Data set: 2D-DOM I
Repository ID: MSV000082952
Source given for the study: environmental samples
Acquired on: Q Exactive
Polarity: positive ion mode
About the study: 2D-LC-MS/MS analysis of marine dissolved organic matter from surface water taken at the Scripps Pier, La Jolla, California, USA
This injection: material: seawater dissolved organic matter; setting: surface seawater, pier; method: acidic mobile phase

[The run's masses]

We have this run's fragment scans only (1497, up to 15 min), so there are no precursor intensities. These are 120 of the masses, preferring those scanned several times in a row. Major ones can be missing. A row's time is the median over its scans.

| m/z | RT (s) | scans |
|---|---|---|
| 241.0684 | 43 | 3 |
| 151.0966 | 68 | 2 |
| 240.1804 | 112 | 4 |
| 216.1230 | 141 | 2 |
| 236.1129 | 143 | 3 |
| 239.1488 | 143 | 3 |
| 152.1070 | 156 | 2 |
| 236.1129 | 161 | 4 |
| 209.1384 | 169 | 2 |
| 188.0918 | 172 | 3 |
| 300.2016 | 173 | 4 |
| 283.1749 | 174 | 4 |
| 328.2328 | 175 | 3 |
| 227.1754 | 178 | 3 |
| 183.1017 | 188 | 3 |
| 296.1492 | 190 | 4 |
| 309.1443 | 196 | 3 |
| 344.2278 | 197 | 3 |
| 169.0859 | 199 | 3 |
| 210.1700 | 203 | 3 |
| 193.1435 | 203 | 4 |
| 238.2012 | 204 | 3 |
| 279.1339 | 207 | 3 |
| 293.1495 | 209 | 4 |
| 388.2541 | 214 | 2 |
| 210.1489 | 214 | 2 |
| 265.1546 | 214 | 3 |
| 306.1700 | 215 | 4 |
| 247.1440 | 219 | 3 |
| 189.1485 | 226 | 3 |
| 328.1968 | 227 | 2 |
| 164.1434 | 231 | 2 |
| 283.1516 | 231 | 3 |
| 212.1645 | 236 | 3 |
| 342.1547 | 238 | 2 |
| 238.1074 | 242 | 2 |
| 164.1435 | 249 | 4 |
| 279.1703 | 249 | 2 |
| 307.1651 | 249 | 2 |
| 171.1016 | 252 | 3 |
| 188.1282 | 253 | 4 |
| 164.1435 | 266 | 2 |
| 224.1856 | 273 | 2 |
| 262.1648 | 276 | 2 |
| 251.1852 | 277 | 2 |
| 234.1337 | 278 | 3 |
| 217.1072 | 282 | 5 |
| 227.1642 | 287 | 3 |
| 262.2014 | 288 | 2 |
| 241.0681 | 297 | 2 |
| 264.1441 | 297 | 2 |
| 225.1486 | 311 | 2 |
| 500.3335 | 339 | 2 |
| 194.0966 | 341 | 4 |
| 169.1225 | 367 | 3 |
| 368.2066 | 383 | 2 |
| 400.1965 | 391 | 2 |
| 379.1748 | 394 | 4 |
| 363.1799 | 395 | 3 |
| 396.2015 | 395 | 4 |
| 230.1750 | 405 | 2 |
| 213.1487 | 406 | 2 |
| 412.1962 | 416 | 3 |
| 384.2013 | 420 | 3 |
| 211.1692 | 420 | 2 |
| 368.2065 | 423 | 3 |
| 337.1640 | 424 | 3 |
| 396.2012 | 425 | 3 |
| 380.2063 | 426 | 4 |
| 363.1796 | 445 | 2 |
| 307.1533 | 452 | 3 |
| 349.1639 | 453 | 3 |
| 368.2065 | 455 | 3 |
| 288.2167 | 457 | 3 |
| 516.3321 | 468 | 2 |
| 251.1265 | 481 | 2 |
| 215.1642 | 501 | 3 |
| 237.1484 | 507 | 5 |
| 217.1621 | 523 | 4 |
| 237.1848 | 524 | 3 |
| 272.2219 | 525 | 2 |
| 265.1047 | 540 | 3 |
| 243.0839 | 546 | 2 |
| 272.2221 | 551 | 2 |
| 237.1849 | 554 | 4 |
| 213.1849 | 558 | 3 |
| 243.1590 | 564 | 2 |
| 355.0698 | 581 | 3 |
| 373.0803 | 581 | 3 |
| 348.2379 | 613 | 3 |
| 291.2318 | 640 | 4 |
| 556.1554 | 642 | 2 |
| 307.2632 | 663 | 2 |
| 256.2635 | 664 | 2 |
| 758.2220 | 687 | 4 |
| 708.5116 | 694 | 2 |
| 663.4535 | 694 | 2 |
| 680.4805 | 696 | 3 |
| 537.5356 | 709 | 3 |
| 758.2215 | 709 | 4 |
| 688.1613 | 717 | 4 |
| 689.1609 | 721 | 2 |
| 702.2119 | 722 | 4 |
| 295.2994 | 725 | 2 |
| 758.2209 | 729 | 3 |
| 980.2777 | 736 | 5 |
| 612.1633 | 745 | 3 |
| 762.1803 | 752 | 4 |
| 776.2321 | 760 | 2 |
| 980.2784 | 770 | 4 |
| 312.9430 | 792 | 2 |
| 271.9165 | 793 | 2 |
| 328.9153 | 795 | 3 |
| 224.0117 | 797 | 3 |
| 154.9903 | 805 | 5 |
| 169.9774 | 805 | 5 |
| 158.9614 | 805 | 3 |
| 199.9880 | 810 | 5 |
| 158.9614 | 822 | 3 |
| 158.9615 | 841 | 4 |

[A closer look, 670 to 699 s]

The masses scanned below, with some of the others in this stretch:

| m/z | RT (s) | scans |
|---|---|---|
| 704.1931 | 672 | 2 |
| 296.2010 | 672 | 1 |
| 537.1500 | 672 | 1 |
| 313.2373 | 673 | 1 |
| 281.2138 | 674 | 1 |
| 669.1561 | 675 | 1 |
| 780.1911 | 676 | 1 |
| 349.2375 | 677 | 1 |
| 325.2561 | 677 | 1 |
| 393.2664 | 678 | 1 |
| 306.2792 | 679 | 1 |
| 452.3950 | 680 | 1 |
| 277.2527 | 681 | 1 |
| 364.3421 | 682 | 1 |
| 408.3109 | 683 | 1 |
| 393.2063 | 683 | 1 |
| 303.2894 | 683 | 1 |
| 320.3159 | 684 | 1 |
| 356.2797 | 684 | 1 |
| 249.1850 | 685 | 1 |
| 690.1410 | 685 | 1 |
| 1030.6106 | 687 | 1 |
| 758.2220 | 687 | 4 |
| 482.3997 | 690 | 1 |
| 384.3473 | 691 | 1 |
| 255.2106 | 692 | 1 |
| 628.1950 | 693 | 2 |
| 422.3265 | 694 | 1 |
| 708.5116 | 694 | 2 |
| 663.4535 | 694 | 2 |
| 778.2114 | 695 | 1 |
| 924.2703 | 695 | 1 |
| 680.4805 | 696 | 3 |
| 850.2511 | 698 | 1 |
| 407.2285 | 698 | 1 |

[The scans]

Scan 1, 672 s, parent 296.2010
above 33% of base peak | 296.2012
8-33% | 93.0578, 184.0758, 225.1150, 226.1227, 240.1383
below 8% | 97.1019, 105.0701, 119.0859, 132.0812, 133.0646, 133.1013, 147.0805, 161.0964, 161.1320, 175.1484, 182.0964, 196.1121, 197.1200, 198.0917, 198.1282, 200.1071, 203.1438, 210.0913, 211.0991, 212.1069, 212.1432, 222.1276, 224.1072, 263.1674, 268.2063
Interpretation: Level 4: C20H26NO+.
Peak assignments:
296.2012: C20H26NO+ precursor
240.1383: C16H18NO+ (loss of C4H8)
226.1227: C15H16NO+ (loss of C5H10)
225.1150: C15H15NO+•
224.1072: C15H14NO+ (loss of C5H12)
212.1432: C15H18N+ (loss of C5H8O)
210.0913: C14H12NO+ (loss of C6H14)
200.1071: C13H14NO+ (loss of C7H12)
198.1282: C14H16N+ (loss of C6H10O)
184.0758: C12H10NO+
161.0964: C11H13O+
147.0805: C10H11O+
132.0812: C9H10N+
119.0859: C9H11+
97.1019: C7H13+
93.0578: C6H7N+•

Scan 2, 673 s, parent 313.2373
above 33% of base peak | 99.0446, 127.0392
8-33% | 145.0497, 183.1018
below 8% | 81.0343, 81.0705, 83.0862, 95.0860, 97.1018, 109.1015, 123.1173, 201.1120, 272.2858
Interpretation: C18H33O4+; most likely C18H32O4 as [M+H]+. No structure assigned.
Peak assignments:
183.1018: C10H15O3+
145.0497: C6H9O4+
127.0392: C6H7O3+
99.0446: C5H7O2+

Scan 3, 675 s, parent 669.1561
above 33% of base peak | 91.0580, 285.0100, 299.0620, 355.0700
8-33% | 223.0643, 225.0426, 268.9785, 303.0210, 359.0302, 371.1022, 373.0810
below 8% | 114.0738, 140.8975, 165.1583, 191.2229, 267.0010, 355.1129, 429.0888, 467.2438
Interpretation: Likely siloxane background ion.

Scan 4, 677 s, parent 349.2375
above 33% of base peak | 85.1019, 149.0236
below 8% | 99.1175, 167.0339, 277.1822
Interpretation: The ion is C21H33O4+.
Peak assignments:
149.0236: C8H5O3+
85.1019: C6H13+

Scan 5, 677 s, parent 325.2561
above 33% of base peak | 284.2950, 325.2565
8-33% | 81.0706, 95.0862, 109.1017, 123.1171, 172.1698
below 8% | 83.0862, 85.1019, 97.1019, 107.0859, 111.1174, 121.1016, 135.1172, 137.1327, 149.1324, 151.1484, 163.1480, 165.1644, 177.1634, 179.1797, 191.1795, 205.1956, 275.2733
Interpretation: By mass alone: 172.1698 C10H22NO+, 163.1480 C12H19+, 149.1324 C11H17+, 137.1327 C10H17+, 123.1171 C9H15+, 121.1016 C9H13+, 109.1017 C8H13+, 97.1019 C7H13+, 95.0862 C7H11+, 83.0862 C6H11+, 81.0706 C6H9+.

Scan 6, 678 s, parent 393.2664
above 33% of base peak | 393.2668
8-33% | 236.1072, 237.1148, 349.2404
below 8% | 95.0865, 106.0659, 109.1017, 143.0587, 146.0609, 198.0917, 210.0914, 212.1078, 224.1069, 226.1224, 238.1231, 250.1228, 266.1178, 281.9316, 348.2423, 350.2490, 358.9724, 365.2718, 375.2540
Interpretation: Neutral losses: CO to 365.2718. By mass alone: 106.0659 C7H8N+. Tentative formulas, best first: C22H38N2O2P+ 0.14.

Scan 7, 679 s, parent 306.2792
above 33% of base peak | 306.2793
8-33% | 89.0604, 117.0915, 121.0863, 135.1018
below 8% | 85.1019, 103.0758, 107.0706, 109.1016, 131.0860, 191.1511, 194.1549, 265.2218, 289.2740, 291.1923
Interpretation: Tentative composition C20H36NO+.

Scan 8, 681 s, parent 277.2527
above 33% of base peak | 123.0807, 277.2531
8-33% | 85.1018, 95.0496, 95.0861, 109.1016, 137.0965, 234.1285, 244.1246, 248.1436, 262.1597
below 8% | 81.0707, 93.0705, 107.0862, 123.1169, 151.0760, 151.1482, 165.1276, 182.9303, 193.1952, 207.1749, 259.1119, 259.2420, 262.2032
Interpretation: The ion is C19H33O+.
Peak assignments:
277.2531: C19H33O+ precursor
259.2420: C19H31+ (loss of H2O)
207.1749: C14H23O+ (loss of C5H10)
193.1952: C14H25+ (loss of C5H8O)
151.1482: C11H19+
137.0965: C9H13O+
123.1169: C9H15+
123.0807: C8H11O+
109.1016: C8H13+
107.0862: C8H11+
95.0861: C7H11+
95.0496: C6H7O+
93.0705: C7H9+
85.1018: C6H13+
81.0707: C6H9+

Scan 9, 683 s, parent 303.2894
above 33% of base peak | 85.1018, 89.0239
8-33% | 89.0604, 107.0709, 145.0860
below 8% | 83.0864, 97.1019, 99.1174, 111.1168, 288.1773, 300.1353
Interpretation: Tentative composition C18H39O3+.
Peak assignments:
111.1168: C8H15+
107.0709: C4H11O3+
99.1174: C7H15+
97.1019: C7H13+
85.1018: C6H13+
83.0864: C6H11+
Candidates for C18H38O3 [M+H]+, with the chance of each:
2-(2-tetradecoxyethoxy)ethanol, CCCCCCCCCCCCCCOCCOCCO (0.10)
1-(trioxidanyl)octadecane, CCCCCCCCCCCCCCCCCCOOO (0.06)
other (0.84)

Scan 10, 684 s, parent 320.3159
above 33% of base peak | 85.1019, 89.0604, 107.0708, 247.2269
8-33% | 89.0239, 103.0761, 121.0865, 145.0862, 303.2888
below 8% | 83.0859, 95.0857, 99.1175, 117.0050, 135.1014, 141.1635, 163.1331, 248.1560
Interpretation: C18H42NO3+; most likely C18H38O3 as [M+NH4]+. No structure assigned.
Peak assignments:
247.2269: C14H31O3+ (loss of C4H11N)
163.1331: C8H19O3+
121.0865: C5H13O3+
107.0708: C4H11O3+
103.0761: C5H11O2+
99.1175: C7H15+
85.1019: C6H13+
Candidates for C18H38O3 [M+NH4]+, with the chance of each:
2-(2-tetradecoxyethoxy)ethanol, CCCCCCCCCCCCCCOCCOCCO (0.25)
CC(C)CCCCCCCCCCCOCCOCCO (in silico) (0.04)
other (0.71)

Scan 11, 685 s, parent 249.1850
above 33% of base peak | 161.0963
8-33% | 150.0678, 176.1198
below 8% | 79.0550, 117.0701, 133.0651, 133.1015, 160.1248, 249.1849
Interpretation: The ion is C16H25O2+. Possibly formed in the source.
Peak assignments:
249.1849: C16H25O2+ precursor
176.1198: C12H16O+•
161.0963: C11H13O+ (loss of C5H12O)
150.0678: C9H10O2+•

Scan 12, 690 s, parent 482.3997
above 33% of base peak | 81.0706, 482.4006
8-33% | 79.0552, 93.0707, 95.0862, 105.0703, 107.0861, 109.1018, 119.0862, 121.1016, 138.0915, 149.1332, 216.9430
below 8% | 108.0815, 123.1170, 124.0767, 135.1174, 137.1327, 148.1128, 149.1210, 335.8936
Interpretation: C32H52NO2+; most likely C32H51NO2 as [M+H]+. No structure assigned.
Peak assignments:
482.4006: C32H52NO2+ precursor
149.1332: C11H17+
148.1128: C10H14N+
138.0915: C8H12NO+
137.1327: C10H17+
135.1174: C10H15+
124.0767: C7H10NO+
123.1170: C9H15+
121.1016: C9H13+
119.0862: C9H11+
109.1018: C8H13+
108.0815: C7H10N+
107.0861: C8H11+
105.0703: C8H9+
95.0862: C7H11+
93.0707: C7H9+
81.0706: C6H9+
79.0552: C6H7+

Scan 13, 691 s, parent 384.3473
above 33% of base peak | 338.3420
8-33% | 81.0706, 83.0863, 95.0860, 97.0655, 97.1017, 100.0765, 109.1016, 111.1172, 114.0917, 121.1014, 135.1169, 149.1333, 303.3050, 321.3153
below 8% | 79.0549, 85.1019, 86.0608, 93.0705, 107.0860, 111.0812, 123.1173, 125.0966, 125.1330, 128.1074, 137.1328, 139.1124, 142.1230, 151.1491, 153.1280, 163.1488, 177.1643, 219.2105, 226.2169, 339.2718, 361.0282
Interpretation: C23H46NO3+; most likely C23H45NO3 as [M+H]+. No structure assigned.
Peak assignments:
338.3420: C22H44NO+ (loss of CH2O2)
321.3153: C22H41O+ (loss of CH5NO2)
303.3050: C22H39+
177.1643: C13H21+
163.1488: C12H19+
149.1333: C11H17+
142.1230: C8H16NO+
139.1124: C9H15O+
135.1169: C10H15+
128.1074: C7H14NO+
123.1173: C9H15+
121.1014: C9H13+
114.0917: C6H12NO+
111.1172: C8H15+
111.0812: C7H11O+
109.1016: C8H13+
107.0860: C8H11+
100.0765: C5H10NO+
97.1017: C7H13+
97.0655: C6H9O+
95.0860: C7H11+
93.0705: C7H9+
86.0608: C4H8NO+
85.1019: C6H13+
83.0863: C6H11+
81.0706: C6H9+
Candidates for C23H45NO3 [M+H]+, with the chance of each:
23-amino-23-oxotricosanoic acid, NC(=O)CCCCCCCCCCCCCCCCCCCCCC(=O)O (0.14)
other (0.86)

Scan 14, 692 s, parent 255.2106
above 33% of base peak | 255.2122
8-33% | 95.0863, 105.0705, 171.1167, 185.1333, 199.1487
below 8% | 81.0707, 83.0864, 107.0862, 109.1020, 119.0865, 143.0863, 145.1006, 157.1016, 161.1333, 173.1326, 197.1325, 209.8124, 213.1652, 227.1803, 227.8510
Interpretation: The ion is C19H27+.
Peak assignments:
255.2122: C19H27+ precursor
227.1803: C17H23+ (loss of C2H4)
213.1652: C16H21+ (loss of C3H6)
199.1487: C15H19+ (loss of C4H8)
197.1325: C15H17+ (loss of C4H10)
185.1333: C14H17+ (loss of C5H10)
173.1326: C13H17+ (loss of C6H10)
171.1167: C13H15+ (loss of C6H12)
161.1333: C12H17+ (loss of C7H10)
157.1016: C12H13+ (loss of C7H14)
145.1006: C11H13+
143.0863: C11H11+
119.0865: C9H11+
109.1020: C8H13+
107.0862: C8H11+
105.0705: C8H9+
95.0863: C7H11+
83.0864: C6H11+
81.0707: C6H9+

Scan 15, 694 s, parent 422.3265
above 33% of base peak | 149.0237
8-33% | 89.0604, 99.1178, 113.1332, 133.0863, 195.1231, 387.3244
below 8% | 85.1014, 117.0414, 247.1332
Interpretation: Tentative composition C25H44NO4+.
Peak assignments:
149.0237: C8H5O3+
113.1332: C8H17+
99.1178: C7H15+
85.1014: C6H13+

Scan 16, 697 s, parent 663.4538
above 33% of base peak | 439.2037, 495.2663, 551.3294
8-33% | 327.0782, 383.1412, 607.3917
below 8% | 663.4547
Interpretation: Level 2: Tris(2,4-di-tert-butylphenyl)phosphate | C42H63O4P | [M+H]+ | CC(C)(C)c1ccc(OP(=O)(Oc2ccc(C(C)(C)C)cc2C(C)(C)C)Oc2ccc(C(C)(C)C)cc2C(C)(C)C)c(C(C)(C)C)c1.
Peak assignments:
663.4547: C42H64O4P+ precursor
607.3917: C38H56O4P+ (loss of C4H8)
551.3294: C34H48O4P+
495.2663: C30H40O4P+
439.2037: C26H32O4P+
383.1412: C22H24O4P+

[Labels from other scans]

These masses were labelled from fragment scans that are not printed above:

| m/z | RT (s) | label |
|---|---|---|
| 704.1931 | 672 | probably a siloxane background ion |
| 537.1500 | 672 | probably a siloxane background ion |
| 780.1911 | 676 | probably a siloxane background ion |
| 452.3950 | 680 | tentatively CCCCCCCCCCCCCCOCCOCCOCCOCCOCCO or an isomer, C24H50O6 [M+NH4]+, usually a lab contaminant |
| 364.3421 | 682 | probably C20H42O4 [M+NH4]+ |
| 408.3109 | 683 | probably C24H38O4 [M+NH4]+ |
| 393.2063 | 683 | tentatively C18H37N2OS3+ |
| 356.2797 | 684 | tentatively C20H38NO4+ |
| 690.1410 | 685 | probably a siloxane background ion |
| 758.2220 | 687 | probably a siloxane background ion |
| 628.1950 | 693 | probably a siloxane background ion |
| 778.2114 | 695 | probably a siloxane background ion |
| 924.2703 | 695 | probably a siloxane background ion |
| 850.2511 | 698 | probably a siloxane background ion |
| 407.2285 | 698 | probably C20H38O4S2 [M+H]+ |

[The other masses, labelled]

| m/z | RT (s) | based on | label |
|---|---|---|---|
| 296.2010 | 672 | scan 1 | C20H26NO+ |
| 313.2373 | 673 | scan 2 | probably C18H32O4 [M+H]+ |
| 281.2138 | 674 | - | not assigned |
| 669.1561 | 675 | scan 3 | probably a siloxane background ion |
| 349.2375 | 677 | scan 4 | C21H33O4+ |
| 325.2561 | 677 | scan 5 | not assigned |
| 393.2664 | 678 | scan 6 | not assigned |
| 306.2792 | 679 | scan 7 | tentatively C20H36NO+ |
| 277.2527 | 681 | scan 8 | C19H33O+ |
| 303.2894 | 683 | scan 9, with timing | probably [M+H]+ of the molecule that gives 320.3159 (C18H38O3) |
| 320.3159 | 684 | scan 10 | probably C18H38O3 [M+NH4]+ |
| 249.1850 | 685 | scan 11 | C16H25O2+ |
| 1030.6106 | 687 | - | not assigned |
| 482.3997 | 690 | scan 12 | probably C32H51NO2 [M+H]+ |
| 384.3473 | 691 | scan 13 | probably C23H45NO3 [M+H]+ |
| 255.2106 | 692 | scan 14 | C19H27+ |
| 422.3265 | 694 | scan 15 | tentatively C25H44NO4+ |
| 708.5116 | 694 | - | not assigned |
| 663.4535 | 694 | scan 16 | putatively Tris(2,4-di-tert-butylphenyl)phosphate, C42H63O4P [M+H]+, usually a lab contaminant |
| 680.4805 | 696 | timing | probably [M+NH4]+ of the molecule that gives 663.4535 (putatively Tris(2,4-di-tert-butylphenyl)phosphate), usually a lab contaminant |

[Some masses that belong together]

- At 684 s, 2 masses probably come from one molecule, C18H38O3: 320.3159 [M+NH4]+ and 303.2894 [M+H]+.
- At 694 s, 2 masses probably come from one molecule, putatively Tris(2,4-di-tert-butylphenyl)phosphate (C42H63O4P), usually a lab contaminant: 663.4535 [M+H]+ and 680.4805 [M+NH4]+.